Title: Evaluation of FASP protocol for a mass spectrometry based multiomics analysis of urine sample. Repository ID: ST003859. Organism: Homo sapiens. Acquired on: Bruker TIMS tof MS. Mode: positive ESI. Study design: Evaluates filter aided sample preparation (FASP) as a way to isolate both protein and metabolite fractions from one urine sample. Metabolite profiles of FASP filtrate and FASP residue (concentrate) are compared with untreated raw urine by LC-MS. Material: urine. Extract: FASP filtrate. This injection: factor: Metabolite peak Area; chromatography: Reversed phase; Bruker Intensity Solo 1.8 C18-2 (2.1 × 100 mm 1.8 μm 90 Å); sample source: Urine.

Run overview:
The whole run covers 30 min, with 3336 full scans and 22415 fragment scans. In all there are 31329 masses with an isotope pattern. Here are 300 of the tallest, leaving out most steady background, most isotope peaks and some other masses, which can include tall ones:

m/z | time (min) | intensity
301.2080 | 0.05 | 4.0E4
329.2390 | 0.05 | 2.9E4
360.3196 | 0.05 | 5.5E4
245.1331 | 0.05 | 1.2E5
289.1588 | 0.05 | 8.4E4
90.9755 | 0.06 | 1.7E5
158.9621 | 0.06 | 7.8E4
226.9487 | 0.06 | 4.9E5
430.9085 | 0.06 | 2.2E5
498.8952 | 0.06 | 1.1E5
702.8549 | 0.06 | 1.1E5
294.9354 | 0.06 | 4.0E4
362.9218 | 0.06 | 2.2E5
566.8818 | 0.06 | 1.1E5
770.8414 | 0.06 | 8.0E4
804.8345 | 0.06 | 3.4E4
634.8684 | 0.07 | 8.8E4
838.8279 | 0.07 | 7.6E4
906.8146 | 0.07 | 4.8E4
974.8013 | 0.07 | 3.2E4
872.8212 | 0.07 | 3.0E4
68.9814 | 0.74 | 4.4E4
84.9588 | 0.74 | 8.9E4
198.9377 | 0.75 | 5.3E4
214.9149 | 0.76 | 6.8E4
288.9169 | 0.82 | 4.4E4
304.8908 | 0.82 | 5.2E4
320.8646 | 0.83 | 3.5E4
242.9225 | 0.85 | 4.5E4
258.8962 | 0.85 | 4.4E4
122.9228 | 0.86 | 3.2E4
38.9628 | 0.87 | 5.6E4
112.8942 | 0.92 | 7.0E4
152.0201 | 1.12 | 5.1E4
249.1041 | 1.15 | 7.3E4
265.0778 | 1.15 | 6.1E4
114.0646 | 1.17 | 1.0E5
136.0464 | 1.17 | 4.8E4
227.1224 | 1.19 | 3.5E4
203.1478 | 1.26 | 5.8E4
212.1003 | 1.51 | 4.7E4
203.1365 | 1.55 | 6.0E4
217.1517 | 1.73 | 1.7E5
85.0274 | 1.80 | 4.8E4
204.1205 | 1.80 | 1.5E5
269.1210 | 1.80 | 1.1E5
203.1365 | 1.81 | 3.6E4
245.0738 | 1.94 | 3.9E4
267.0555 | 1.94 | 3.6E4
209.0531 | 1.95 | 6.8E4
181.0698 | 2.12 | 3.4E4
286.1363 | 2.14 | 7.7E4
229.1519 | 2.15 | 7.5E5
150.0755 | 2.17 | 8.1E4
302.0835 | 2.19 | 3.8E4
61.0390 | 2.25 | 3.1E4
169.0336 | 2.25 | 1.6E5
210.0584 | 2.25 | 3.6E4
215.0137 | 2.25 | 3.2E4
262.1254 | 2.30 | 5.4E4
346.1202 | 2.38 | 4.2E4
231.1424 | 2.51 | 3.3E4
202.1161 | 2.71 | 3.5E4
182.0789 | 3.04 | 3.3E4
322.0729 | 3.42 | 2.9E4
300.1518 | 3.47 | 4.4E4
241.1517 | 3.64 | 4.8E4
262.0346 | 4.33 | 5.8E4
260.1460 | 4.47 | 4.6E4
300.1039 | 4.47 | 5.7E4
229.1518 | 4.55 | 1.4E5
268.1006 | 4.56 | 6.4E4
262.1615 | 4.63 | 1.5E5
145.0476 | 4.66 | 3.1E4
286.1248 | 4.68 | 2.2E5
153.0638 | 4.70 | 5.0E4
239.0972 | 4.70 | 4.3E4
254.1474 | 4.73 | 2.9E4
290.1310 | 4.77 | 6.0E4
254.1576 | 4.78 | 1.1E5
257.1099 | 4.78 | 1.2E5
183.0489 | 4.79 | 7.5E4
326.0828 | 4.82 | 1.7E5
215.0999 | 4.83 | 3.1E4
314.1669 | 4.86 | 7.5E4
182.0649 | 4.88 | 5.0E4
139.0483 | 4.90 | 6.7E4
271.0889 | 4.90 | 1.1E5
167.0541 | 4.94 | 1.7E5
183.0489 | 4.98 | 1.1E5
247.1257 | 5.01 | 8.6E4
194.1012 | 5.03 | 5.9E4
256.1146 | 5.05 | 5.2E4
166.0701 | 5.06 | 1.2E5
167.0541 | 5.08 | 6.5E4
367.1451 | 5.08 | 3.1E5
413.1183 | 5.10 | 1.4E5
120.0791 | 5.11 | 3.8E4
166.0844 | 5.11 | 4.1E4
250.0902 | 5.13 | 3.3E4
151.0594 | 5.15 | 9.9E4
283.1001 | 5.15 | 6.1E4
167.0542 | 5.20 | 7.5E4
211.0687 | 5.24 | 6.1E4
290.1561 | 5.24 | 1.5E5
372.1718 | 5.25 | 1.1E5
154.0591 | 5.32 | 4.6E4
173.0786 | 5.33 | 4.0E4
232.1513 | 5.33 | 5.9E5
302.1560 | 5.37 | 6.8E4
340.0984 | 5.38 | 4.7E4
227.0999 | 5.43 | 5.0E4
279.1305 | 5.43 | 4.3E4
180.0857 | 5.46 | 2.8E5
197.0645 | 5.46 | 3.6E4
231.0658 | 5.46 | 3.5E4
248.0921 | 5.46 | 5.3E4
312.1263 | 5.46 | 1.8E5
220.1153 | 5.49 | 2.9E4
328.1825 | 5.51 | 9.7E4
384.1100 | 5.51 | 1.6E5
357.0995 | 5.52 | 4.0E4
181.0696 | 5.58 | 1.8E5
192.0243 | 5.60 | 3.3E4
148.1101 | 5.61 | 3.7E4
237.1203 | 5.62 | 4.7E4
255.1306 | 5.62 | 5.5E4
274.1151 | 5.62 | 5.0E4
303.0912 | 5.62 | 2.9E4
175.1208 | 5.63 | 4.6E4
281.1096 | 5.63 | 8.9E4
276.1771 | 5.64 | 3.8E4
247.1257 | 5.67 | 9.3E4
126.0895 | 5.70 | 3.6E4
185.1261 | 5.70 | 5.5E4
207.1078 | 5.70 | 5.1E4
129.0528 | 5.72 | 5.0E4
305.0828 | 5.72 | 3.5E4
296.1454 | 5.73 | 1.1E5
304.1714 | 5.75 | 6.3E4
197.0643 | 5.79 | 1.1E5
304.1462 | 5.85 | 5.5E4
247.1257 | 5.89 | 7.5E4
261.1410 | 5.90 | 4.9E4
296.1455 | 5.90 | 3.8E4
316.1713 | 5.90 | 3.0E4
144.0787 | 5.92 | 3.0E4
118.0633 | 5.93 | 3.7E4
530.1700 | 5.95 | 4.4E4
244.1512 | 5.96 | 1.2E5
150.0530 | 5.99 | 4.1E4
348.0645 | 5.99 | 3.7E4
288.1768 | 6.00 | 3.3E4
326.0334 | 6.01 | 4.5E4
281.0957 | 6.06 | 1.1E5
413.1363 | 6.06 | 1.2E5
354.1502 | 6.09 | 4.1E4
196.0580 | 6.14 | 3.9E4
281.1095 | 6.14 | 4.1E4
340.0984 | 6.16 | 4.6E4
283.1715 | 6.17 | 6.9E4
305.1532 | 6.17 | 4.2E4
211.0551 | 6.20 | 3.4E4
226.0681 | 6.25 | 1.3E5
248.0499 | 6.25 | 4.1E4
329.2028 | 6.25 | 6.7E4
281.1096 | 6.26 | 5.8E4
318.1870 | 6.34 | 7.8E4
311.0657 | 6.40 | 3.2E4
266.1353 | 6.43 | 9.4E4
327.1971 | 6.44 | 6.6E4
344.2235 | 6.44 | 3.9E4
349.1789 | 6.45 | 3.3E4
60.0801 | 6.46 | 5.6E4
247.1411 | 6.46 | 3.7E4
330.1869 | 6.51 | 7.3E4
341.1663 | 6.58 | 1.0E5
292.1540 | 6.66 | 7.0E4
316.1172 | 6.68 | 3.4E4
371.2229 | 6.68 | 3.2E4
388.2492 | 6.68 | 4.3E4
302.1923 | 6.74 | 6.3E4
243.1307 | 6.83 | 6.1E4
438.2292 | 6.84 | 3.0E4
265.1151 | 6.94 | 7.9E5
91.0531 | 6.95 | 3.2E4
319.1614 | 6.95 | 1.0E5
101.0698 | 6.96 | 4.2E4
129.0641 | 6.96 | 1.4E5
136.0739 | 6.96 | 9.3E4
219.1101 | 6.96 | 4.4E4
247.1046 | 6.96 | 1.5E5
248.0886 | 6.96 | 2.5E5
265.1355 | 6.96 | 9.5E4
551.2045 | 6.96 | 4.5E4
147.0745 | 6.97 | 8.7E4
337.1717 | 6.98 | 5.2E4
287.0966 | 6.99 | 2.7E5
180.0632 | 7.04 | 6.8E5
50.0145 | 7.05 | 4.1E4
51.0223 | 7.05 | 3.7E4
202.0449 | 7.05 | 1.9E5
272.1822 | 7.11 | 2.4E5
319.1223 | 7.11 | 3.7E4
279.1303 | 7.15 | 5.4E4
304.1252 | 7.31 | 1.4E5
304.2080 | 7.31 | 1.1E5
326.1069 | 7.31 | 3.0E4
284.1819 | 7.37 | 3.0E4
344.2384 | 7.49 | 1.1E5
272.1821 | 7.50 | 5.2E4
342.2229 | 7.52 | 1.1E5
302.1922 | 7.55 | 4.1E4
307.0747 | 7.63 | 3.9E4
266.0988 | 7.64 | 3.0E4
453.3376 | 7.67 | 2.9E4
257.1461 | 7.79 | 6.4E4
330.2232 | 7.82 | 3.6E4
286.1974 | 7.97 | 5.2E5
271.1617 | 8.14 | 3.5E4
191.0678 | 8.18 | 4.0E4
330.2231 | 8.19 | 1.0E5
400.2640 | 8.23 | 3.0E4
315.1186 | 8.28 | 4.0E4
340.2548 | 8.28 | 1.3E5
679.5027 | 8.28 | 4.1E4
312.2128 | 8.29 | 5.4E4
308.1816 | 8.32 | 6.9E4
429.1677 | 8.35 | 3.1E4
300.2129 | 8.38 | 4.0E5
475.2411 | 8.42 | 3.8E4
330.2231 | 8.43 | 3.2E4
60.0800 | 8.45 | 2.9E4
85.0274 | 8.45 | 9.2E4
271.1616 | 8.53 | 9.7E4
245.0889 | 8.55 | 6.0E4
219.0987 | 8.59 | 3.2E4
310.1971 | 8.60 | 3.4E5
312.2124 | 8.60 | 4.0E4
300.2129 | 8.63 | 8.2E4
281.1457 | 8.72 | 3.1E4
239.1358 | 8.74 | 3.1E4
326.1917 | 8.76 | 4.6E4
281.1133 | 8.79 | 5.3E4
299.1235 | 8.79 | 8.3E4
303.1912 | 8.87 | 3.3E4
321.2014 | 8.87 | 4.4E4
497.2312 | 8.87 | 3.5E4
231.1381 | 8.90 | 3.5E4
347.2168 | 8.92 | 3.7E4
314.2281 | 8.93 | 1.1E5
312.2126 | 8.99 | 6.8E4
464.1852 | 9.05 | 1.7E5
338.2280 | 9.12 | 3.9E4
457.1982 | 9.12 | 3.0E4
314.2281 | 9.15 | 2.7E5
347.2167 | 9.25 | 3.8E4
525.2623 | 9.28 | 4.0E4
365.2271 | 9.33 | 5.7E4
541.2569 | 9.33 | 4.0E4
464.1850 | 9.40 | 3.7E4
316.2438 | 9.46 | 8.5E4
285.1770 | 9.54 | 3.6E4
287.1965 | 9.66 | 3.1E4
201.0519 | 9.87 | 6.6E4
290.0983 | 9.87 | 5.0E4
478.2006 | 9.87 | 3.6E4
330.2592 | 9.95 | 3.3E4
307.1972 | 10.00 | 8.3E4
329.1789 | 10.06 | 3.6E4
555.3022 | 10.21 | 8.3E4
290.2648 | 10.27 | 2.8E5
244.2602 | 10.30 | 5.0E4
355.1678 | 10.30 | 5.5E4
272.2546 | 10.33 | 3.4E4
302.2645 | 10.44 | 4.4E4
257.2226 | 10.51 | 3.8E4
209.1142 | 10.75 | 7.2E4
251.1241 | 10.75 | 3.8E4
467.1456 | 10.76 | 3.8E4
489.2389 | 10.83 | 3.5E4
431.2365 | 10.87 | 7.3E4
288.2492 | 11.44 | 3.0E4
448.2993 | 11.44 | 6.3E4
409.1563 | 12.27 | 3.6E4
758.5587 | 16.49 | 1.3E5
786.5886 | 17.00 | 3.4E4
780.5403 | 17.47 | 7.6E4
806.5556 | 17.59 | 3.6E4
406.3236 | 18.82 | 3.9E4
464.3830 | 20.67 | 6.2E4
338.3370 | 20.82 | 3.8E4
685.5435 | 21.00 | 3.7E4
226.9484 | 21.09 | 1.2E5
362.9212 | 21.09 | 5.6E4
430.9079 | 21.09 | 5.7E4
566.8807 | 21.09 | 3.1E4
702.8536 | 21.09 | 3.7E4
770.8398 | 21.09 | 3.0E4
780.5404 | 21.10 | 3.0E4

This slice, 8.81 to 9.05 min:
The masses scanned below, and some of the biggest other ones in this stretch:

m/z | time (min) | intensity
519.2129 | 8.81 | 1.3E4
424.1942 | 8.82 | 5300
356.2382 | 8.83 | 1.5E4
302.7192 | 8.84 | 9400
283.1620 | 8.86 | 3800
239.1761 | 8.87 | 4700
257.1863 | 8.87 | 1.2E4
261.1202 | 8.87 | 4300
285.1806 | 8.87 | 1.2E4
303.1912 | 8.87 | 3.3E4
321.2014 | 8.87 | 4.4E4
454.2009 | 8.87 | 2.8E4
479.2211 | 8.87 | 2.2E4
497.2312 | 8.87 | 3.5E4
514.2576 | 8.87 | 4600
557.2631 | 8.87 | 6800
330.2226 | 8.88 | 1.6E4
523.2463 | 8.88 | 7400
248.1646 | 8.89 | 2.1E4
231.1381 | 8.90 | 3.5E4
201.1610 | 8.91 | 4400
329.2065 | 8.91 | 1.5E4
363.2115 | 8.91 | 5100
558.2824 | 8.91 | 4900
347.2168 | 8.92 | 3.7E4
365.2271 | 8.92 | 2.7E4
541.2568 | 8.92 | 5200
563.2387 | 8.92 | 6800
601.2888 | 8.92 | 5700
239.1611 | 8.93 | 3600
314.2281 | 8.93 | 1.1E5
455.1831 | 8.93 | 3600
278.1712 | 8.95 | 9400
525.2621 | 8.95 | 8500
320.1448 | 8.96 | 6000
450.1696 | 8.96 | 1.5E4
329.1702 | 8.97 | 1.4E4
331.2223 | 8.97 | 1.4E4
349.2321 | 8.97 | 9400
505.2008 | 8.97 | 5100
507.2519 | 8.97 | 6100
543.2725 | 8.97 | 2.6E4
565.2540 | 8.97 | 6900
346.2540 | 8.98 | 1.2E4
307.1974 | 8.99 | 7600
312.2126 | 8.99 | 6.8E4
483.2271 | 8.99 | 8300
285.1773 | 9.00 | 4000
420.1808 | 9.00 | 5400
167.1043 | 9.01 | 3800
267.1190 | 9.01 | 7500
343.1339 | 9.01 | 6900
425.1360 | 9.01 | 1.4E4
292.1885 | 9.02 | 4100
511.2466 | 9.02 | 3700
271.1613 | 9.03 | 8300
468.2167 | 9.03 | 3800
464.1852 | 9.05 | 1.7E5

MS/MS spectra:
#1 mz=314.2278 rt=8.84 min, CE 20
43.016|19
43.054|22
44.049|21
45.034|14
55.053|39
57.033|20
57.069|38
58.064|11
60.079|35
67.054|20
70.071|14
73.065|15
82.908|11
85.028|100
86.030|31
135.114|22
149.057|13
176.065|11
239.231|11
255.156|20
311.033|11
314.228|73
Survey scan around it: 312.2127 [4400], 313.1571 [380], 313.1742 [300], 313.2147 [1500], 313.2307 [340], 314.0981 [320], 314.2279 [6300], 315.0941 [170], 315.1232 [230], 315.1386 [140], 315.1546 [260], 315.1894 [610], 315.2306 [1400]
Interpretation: The ion is C17H32NO4+. Estimated probability 0.95. Class: Fatty Acyls. This scan alone may not settle the call.

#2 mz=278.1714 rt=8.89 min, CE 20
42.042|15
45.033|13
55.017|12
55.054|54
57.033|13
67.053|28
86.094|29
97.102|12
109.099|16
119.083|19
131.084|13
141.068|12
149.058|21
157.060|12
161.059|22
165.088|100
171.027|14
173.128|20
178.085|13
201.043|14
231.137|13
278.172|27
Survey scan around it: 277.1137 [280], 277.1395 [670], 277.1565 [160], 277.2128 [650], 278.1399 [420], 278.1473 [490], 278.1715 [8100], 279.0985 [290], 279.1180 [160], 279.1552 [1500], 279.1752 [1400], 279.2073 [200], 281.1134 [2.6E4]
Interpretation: The ion is C16H24NO3+. This scan alone may not settle the call. Estimated probability 0.93.

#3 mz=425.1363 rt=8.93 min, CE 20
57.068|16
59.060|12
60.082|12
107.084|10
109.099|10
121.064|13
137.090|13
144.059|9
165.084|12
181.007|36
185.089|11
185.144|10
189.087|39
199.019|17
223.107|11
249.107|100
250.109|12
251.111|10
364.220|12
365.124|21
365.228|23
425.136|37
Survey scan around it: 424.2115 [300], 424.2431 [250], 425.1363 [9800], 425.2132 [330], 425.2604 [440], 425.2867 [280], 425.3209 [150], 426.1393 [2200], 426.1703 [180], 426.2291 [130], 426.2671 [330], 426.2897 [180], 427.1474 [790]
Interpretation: Best ion formula, uncertain: C18H26NaO10+. This scan alone may not settle the call. Estimated probability 0.79.

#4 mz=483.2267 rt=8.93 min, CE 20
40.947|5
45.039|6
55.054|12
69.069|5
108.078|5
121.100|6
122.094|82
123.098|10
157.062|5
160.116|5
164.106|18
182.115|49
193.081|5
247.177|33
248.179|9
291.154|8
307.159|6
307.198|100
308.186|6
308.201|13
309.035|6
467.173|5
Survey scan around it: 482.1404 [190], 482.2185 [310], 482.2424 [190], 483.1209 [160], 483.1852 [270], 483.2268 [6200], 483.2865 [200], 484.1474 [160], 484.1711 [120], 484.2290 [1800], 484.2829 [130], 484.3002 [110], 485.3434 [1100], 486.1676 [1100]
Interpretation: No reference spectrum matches. Formula: undetermined. Precursor loses C6H8O6 to 307.198. Small ions: 69.069 C5H9+, 55.054 C4H7+.

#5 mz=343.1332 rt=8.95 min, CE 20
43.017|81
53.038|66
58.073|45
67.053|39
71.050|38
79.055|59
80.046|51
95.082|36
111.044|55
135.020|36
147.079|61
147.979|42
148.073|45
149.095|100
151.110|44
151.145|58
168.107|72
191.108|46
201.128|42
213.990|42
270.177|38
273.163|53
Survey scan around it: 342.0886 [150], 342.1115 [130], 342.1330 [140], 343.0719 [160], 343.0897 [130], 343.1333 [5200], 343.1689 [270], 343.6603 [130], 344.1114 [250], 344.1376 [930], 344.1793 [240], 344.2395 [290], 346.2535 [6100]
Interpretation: Best ion formula, uncertain: C16H23O8+. This scan alone may not settle the call. Estimated probability 0.76.

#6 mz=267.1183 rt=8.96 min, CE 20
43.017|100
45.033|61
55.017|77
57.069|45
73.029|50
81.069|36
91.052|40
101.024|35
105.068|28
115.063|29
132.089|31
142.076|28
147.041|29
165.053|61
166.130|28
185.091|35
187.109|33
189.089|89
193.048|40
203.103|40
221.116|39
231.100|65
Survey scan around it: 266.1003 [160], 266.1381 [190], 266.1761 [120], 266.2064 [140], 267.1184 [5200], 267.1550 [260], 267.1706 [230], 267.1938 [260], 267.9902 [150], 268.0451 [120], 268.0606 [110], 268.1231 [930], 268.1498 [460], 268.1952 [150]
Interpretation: Best ion formula, uncertain: C14H19O5+. This scan alone may not settle the call. Estimated probability 0.89.

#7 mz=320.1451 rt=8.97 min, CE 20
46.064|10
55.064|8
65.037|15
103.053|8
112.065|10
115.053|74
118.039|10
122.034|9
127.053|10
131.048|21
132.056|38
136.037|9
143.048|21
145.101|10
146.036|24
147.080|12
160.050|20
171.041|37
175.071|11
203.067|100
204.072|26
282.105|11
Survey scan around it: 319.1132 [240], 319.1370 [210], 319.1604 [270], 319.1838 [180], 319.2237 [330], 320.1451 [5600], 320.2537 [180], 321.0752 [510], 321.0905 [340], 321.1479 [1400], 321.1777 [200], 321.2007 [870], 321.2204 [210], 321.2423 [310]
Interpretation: Best ion formula, uncertain: C17H22NO5+. This scan alone may not settle the call. Estimated probability 0.86.

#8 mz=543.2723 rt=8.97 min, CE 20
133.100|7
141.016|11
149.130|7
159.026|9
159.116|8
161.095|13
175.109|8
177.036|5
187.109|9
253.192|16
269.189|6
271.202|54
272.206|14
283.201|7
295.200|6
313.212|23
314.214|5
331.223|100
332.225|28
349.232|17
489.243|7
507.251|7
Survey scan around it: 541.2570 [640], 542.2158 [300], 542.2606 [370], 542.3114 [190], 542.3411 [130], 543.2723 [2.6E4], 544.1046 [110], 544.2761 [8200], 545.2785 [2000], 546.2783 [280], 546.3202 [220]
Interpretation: Fragment formulas: 349.232 C21H33O4+, 331.223 C21H31O3+, 313.212 C21H29O2+, 271.202 C19H27O+, 253.192 C19H25+, 161.095 C11H13O+. Ion C27H43O11+, likely [M+H]+ of C27H42O11; structure open. Estimated probability 0.90. Class: Steroids and steroid derivatives.
Structure candidates for C27H42O11 [M+H]+, most likely first: CC12CCC(OC3OC(C(=O)O)C(O)C(O)C3O)CC1CCC1C2C(=O)CC2(C)C1CCC2(O)C(O)CO 0.16; Cortolone-3-glucuronide, CC12CC(OC3OC(C(=O)O)C(O)C(O)C3O)CCC1CCC1C2C(=O)CC2(C)C1CCC2(O)C(O)CO 0.07; CC12CCC(O)CC1CCC1C2C(O)CC2(C)C1CCC2(O)C(=O)COC1OC(C(=O)O)C(O)C(O)C1O 0.04; none of these 0.73

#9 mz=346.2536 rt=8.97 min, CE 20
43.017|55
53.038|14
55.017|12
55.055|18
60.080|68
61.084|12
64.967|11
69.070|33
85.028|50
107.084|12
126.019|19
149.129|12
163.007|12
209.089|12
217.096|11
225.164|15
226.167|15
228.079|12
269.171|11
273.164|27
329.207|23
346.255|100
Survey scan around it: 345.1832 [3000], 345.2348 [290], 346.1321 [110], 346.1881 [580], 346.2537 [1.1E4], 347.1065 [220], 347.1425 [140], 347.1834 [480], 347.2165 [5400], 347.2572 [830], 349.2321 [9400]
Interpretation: Best ion formula, uncertain: C18H36NO5+. This scan alone may not settle the call. Estimated probability 0.76.

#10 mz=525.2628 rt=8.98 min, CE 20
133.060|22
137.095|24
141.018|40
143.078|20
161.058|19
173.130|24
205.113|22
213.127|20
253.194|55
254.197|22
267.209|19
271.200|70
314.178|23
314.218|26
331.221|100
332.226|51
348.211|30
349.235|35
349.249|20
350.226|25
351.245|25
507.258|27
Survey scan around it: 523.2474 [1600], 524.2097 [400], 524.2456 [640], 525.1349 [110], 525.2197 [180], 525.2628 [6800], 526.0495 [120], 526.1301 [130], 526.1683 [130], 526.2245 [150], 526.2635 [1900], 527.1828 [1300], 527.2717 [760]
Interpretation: Best ion formula, uncertain: C27H41O10+. This scan alone may not settle the call. Estimated probability 0.80.

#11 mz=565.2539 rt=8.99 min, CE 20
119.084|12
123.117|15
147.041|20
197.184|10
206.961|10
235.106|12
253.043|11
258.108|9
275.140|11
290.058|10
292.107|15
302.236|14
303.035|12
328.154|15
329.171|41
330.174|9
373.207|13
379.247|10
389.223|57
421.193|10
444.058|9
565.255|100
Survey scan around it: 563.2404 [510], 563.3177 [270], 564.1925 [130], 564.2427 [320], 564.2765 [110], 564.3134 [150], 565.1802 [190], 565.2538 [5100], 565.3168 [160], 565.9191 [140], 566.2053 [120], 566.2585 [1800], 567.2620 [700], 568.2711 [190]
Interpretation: Appears at about the same time as scan 8, and the two masses fit one molecule, C27H42O11, as [M+H]+ there and [M+Na]+ here. The ion is then C27H42NaO11+.

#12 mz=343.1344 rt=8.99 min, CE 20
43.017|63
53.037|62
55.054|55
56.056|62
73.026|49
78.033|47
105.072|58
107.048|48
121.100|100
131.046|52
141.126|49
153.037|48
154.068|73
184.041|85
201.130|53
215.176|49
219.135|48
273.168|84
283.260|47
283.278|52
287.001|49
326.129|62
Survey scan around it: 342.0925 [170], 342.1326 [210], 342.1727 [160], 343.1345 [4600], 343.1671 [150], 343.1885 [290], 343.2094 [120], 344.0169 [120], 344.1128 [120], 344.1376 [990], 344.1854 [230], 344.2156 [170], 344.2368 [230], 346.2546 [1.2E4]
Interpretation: Best ion formula, uncertain: C16H23O8+. This scan alone may not settle the call. Much of the strong signal is not assigned to this ion.

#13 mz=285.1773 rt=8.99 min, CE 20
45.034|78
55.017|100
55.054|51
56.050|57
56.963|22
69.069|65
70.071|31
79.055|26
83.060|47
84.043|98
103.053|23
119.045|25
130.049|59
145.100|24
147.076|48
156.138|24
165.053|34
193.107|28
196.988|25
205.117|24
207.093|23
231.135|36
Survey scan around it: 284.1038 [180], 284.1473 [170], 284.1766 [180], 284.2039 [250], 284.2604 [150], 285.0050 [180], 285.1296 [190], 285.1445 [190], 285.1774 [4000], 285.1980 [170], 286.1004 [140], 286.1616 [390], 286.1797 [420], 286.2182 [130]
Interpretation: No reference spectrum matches. Ranked ion formulas (unconfirmed): C14H25N2O4+, score 0.25. Small ions: 69.069 C5H9+, 56.050 C3H6N+, 55.054 C4H7+, 55.017 C3H3O+, 45.034 C2H5O+.

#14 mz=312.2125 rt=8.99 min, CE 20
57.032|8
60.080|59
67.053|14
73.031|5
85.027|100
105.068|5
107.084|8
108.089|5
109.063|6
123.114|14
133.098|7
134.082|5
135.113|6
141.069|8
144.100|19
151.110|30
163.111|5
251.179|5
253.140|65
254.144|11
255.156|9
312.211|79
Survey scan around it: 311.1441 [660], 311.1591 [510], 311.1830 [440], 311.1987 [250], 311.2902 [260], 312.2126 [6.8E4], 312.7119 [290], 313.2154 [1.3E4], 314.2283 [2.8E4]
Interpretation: Fragment formulas: 253.140 C14H21O4+, 151.110 C10H15O+, 144.100 C7H14NO2+, 85.027 C4H5O2+, 67.053 C5H7+, 60.080 C3H10N+. Tentatively the lipid CAR 10:2 (C17H29NO4, [M+H]+). Estimated probability 0.58.

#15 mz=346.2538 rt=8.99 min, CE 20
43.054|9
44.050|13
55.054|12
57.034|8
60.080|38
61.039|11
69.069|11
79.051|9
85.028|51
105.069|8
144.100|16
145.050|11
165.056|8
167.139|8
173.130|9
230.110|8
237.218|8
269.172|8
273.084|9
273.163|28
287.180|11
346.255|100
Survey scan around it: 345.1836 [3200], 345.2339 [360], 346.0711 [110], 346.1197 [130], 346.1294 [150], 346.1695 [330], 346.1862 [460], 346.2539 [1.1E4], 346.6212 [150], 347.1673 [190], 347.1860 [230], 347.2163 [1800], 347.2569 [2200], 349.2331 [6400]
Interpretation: Best ion formula, uncertain: C18H36NO5+. This scan alone may not settle the call. Estimated probability 0.75.

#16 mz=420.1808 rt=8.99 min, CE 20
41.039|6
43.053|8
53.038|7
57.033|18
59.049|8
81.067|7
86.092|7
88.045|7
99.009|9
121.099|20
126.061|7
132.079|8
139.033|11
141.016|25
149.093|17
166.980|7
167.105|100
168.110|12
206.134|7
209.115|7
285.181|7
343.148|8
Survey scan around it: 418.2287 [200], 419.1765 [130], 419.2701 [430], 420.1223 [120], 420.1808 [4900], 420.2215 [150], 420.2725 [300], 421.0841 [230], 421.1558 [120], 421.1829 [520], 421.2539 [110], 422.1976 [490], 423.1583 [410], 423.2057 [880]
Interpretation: Best ion formula, uncertain: C18H30NO10+. This scan alone may not settle the call. Estimated probability 0.78.

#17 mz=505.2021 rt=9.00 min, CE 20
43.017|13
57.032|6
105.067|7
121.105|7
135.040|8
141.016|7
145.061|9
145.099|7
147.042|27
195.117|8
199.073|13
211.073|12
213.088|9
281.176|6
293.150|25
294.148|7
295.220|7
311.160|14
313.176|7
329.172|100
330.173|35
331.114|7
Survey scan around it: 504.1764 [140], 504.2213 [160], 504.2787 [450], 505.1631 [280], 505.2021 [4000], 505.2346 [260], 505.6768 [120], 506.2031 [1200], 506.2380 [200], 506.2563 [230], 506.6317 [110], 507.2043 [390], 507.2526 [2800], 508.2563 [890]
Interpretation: Best ion formula, uncertain: C26H33O10+. This scan alone may not settle the call. Estimated probability 0.76.

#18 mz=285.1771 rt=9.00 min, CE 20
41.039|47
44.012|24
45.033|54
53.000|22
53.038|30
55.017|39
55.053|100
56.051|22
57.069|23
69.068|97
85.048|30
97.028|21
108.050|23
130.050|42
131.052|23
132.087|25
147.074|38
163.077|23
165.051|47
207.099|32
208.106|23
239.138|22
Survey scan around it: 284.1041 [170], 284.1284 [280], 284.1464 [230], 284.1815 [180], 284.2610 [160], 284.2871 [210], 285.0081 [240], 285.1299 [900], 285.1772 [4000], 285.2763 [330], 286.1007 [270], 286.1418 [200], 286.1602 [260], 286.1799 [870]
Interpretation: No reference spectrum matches. Ranked ion formulas (unconfirmed): C14H25N2O4+, score 0.10. Small ions: 69.068 C5H9+, 55.053 C4H7+, 55.017 C3H3O+, 45.033 C2H5O+, 41.039 C3H5+.

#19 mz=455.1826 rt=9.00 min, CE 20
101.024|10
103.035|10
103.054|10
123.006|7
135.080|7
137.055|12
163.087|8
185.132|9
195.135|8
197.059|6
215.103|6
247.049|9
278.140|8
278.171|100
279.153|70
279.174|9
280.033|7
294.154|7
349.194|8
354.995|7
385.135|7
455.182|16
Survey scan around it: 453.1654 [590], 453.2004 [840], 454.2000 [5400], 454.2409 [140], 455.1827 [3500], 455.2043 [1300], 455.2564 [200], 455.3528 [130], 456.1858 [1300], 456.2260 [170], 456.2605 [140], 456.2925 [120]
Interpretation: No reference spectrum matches. Formula: undetermined. Precursor loses C6H8O6 to 279.153.

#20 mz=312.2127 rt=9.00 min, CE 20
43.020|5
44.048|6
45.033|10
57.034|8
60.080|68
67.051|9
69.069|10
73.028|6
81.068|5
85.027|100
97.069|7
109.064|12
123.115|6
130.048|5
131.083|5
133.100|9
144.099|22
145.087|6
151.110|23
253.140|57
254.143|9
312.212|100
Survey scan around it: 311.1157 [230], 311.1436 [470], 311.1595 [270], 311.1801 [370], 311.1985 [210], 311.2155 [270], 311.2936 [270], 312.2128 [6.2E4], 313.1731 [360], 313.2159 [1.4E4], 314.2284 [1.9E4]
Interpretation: Fragments: 253.140 C14H21O4+, 85.027 C4H5O2+, 60.080 C3H10N+. Tentatively the lipid CAR 10:2 (C17H29NO4, [M+H]+). Estimated probability 0.58.

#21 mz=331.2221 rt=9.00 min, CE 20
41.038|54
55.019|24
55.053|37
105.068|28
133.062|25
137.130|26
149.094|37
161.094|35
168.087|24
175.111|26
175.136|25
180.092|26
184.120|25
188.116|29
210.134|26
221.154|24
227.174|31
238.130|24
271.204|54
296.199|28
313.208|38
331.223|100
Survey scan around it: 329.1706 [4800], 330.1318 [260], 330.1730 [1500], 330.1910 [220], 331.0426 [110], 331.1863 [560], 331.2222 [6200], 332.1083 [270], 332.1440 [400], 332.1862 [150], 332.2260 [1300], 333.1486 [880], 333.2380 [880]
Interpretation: Ion C21H31O3+, likely [M+H]+ of C21H30O3; structure open. This scan alone may not settle the call. Estimated probability 0.89.
Structure candidates, most likely first: Dehydroepiandrosterone acetate, CC(=O)OC1CCC2(C)C(=CCC3C4CCC(=O)C4(C)CCC32)C1 as [M+H]+ 0.35; 16,17-Epoxypregnenolone, CC(=O)C12OC1CC1C3CC=C4CC(O)CCC4(C)C3CCC12C as [M+H]+ 0.13; CC(=O)C1(O)CCC2C3CCC4CC(O)CCC4(C)C3C(=O)CC21C as [M+H-H2O]+ 0.06; CC12CCC(O)CC1=CCC1C2CCC2(C)C1CCC21OCC1=O as [M+H]+ 0.05; CC(=O)C1CC=C2C1(C)CCC1C23CCC2CC(O)CCC21CO3 as [M+H]+ 0.04; none of these 0.37

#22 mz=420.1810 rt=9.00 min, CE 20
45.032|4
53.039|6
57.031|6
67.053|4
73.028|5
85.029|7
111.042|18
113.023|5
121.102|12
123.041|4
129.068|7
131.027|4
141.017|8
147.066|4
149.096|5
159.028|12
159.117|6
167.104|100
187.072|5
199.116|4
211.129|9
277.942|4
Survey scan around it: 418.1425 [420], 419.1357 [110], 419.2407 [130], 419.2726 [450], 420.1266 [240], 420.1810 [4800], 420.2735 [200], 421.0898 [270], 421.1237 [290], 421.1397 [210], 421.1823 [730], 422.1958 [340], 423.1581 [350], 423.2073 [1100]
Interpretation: Best ion formula, uncertain: C18H30NO10+. This scan alone may not settle the call. Estimated probability 0.77.

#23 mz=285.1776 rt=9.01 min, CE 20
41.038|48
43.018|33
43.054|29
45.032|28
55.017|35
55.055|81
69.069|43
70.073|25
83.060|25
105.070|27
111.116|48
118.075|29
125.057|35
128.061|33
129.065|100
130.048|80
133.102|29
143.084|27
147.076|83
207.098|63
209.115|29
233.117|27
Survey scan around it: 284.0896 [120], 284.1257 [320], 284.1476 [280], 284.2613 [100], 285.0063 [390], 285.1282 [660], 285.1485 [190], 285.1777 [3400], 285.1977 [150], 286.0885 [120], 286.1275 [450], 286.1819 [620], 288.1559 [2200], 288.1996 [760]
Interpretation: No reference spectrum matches. Ranked ion formulas (unconfirmed): C14H25N2O4+, score 0.26. Small ions: 111.116 C8H15+, 69.069 C5H9+, 55.055 C4H7+, 55.017 C3H3O+, 41.038 C3H5+.

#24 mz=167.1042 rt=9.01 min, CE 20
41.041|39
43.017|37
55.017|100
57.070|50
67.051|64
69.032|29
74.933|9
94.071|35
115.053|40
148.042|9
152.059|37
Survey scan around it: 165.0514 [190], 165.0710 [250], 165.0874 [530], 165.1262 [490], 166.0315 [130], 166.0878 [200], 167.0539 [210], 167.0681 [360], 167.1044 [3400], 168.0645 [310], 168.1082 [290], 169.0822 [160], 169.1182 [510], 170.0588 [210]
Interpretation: Appears at about the same time as scan 16, whose fragments include this mass, so it may be a piece formed before the scan. From this scan alone: Assigned product ions: 57.070 C4H9+, 55.017 C3H3O+. Best ion formula, uncertain: C10H15O2+. Estimated probability 0.66.
Structure candidates for C10H14O2 [M+H]+, most likely first: Tert-Butylhydroquinone, CC(C)(C)c1cc(O)ccc1O 0.13; none of these 0.87

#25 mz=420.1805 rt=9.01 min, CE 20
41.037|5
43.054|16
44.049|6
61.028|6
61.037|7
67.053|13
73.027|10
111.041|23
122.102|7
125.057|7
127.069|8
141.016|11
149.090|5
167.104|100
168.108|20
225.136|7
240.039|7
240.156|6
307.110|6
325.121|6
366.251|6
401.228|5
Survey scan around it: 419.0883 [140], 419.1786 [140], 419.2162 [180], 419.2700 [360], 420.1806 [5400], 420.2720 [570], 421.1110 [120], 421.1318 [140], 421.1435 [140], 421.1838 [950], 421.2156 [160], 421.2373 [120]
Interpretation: Best ion formula, uncertain: C18H30NO10+. This scan alone may not settle the call. Estimated probability 0.78.

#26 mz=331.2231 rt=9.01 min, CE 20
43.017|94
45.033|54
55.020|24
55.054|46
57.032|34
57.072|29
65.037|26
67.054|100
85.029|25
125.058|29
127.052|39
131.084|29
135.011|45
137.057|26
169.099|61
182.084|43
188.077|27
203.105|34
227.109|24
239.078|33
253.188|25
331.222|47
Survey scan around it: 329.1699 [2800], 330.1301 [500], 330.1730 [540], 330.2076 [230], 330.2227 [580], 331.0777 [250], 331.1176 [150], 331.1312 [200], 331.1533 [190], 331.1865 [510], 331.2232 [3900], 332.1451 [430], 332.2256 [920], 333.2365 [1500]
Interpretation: Ion C21H31O3+, likely [M+H]+ of C21H30O3; structure open. This scan alone may not settle the call. Estimated probability 0.89.
Structure candidates, most likely first: Dehydroepiandrosterone acetate, CC(=O)OC1CCC2(C)C(=CCC3C4CCC(=O)C4(C)CCC32)C1 as [M+H]+ 0.35; 16,17-Epoxypregnenolone, CC(=O)C12OC1CC1C3CC=C4CC(O)CCC4(C)C3CCC12C as [M+H]+ 0.13; CC(=O)C1(O)CCC2C3CCC4CC(O)CCC4(C)C3C(=O)CC21C as [M+H-H2O]+ 0.06; CC12CCC(O)CC1=CCC1C2CCC2(C)C1CCC21OCC1=O as [M+H]+ 0.05; CC(=O)C1CC=C2C1(C)CCC1C23CCC2CC(O)CCC21CO3 as [M+H]+ 0.04; none of these 0.37

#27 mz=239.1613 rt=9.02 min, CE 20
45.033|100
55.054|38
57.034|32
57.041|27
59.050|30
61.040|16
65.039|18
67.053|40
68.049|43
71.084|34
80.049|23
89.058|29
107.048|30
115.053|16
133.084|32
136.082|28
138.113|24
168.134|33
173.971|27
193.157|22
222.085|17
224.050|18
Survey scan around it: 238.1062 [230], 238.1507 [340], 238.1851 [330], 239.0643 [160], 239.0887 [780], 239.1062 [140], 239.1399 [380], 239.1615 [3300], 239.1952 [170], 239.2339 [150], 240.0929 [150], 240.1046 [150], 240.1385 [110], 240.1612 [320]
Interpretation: The ion is C14H23O3+. This scan alone may not settle the call. Estimated probability 0.90.

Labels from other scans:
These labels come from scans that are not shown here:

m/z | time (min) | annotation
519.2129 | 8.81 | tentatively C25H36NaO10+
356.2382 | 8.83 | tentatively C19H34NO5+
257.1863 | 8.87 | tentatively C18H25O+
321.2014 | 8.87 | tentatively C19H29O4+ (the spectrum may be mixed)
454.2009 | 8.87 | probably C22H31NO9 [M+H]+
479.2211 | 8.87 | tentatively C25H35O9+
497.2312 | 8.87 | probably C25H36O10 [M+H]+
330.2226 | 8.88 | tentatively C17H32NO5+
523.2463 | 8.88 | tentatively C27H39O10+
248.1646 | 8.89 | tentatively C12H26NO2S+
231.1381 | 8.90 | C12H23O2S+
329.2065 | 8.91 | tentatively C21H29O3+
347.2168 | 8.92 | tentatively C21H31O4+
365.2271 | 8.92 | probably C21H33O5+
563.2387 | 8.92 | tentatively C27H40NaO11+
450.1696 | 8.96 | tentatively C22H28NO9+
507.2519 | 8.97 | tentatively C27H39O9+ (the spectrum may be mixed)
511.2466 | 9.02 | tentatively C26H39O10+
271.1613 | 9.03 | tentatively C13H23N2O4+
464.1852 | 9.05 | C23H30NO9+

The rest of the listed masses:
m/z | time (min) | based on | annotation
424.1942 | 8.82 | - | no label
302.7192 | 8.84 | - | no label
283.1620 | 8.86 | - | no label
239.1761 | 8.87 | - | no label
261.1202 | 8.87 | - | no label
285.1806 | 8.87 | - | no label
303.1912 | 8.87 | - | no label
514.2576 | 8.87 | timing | probably [M+NH4]+ of the molecule that gives 497.2312 (C25H36O10)
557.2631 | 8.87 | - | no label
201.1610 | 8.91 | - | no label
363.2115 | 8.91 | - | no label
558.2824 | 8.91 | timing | probably [M+NH4]+ of the molecule that gives 563.2387 (tentatively C27H40O11)
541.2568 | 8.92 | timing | probably [M+H]+ of the molecule that gives 563.2387 (tentatively C27H40O11)
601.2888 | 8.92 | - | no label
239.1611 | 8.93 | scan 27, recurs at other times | probably C14H23O3+ (perhaps background, or a peak's tail)
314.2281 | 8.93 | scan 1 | probably C17H32NO4+
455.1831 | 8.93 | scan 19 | no label
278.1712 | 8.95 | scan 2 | probably C16H24NO3+
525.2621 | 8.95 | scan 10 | tentatively C27H41O10+
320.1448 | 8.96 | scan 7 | tentatively C17H22NO5+
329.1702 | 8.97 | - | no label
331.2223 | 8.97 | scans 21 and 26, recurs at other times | probably C21H30O3 [M+H]+ (perhaps background, or a peak's tail)
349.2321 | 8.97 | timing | probably an in-source fragment of the molecule that gives 543.2725 (C27H42O11)
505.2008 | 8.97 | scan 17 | tentatively C26H33O10+
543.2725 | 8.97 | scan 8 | probably C27H42O11 [M+H]+
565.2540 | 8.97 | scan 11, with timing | probably [M+Na]+ of the molecule that gives 543.2725 (C27H42O11)
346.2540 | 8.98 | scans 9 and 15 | tentatively C18H36NO5+
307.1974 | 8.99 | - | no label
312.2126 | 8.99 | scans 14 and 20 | tentatively CAR 10:2, C17H29NO4 [M+H]+
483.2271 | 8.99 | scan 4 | no label
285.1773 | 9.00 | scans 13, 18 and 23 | no label
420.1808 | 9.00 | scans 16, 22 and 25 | tentatively C18H30NO10+
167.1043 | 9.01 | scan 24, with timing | C10H15O2+, probably an in-source fragment of the molecule that gives 420.1808 (tentatively C18H30NO10+)
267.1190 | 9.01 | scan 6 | tentatively C14H19O5+
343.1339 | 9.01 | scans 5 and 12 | tentatively C16H23O8+
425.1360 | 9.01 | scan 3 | tentatively C18H26NaO10+
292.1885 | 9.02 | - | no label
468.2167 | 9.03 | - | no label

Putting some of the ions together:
- At 8.87 min, 2 masses probably come from one molecule, C25H36O10: 497.2312 [M+H]+ and 514.2576 [M+NH4]+.
- At 8.92 min, 3 masses probably come from one molecule, C27H40O11: 563.2387 [M+Na]+, 541.2568 [M+H]+ and 558.2824 [M+NH4]+.
- At 8.97 min, 3 masses probably come from one molecule, C27H42O11: 543.2725 [M+H]+, 565.2540 [M+Na]+ and 349.2321 fragment.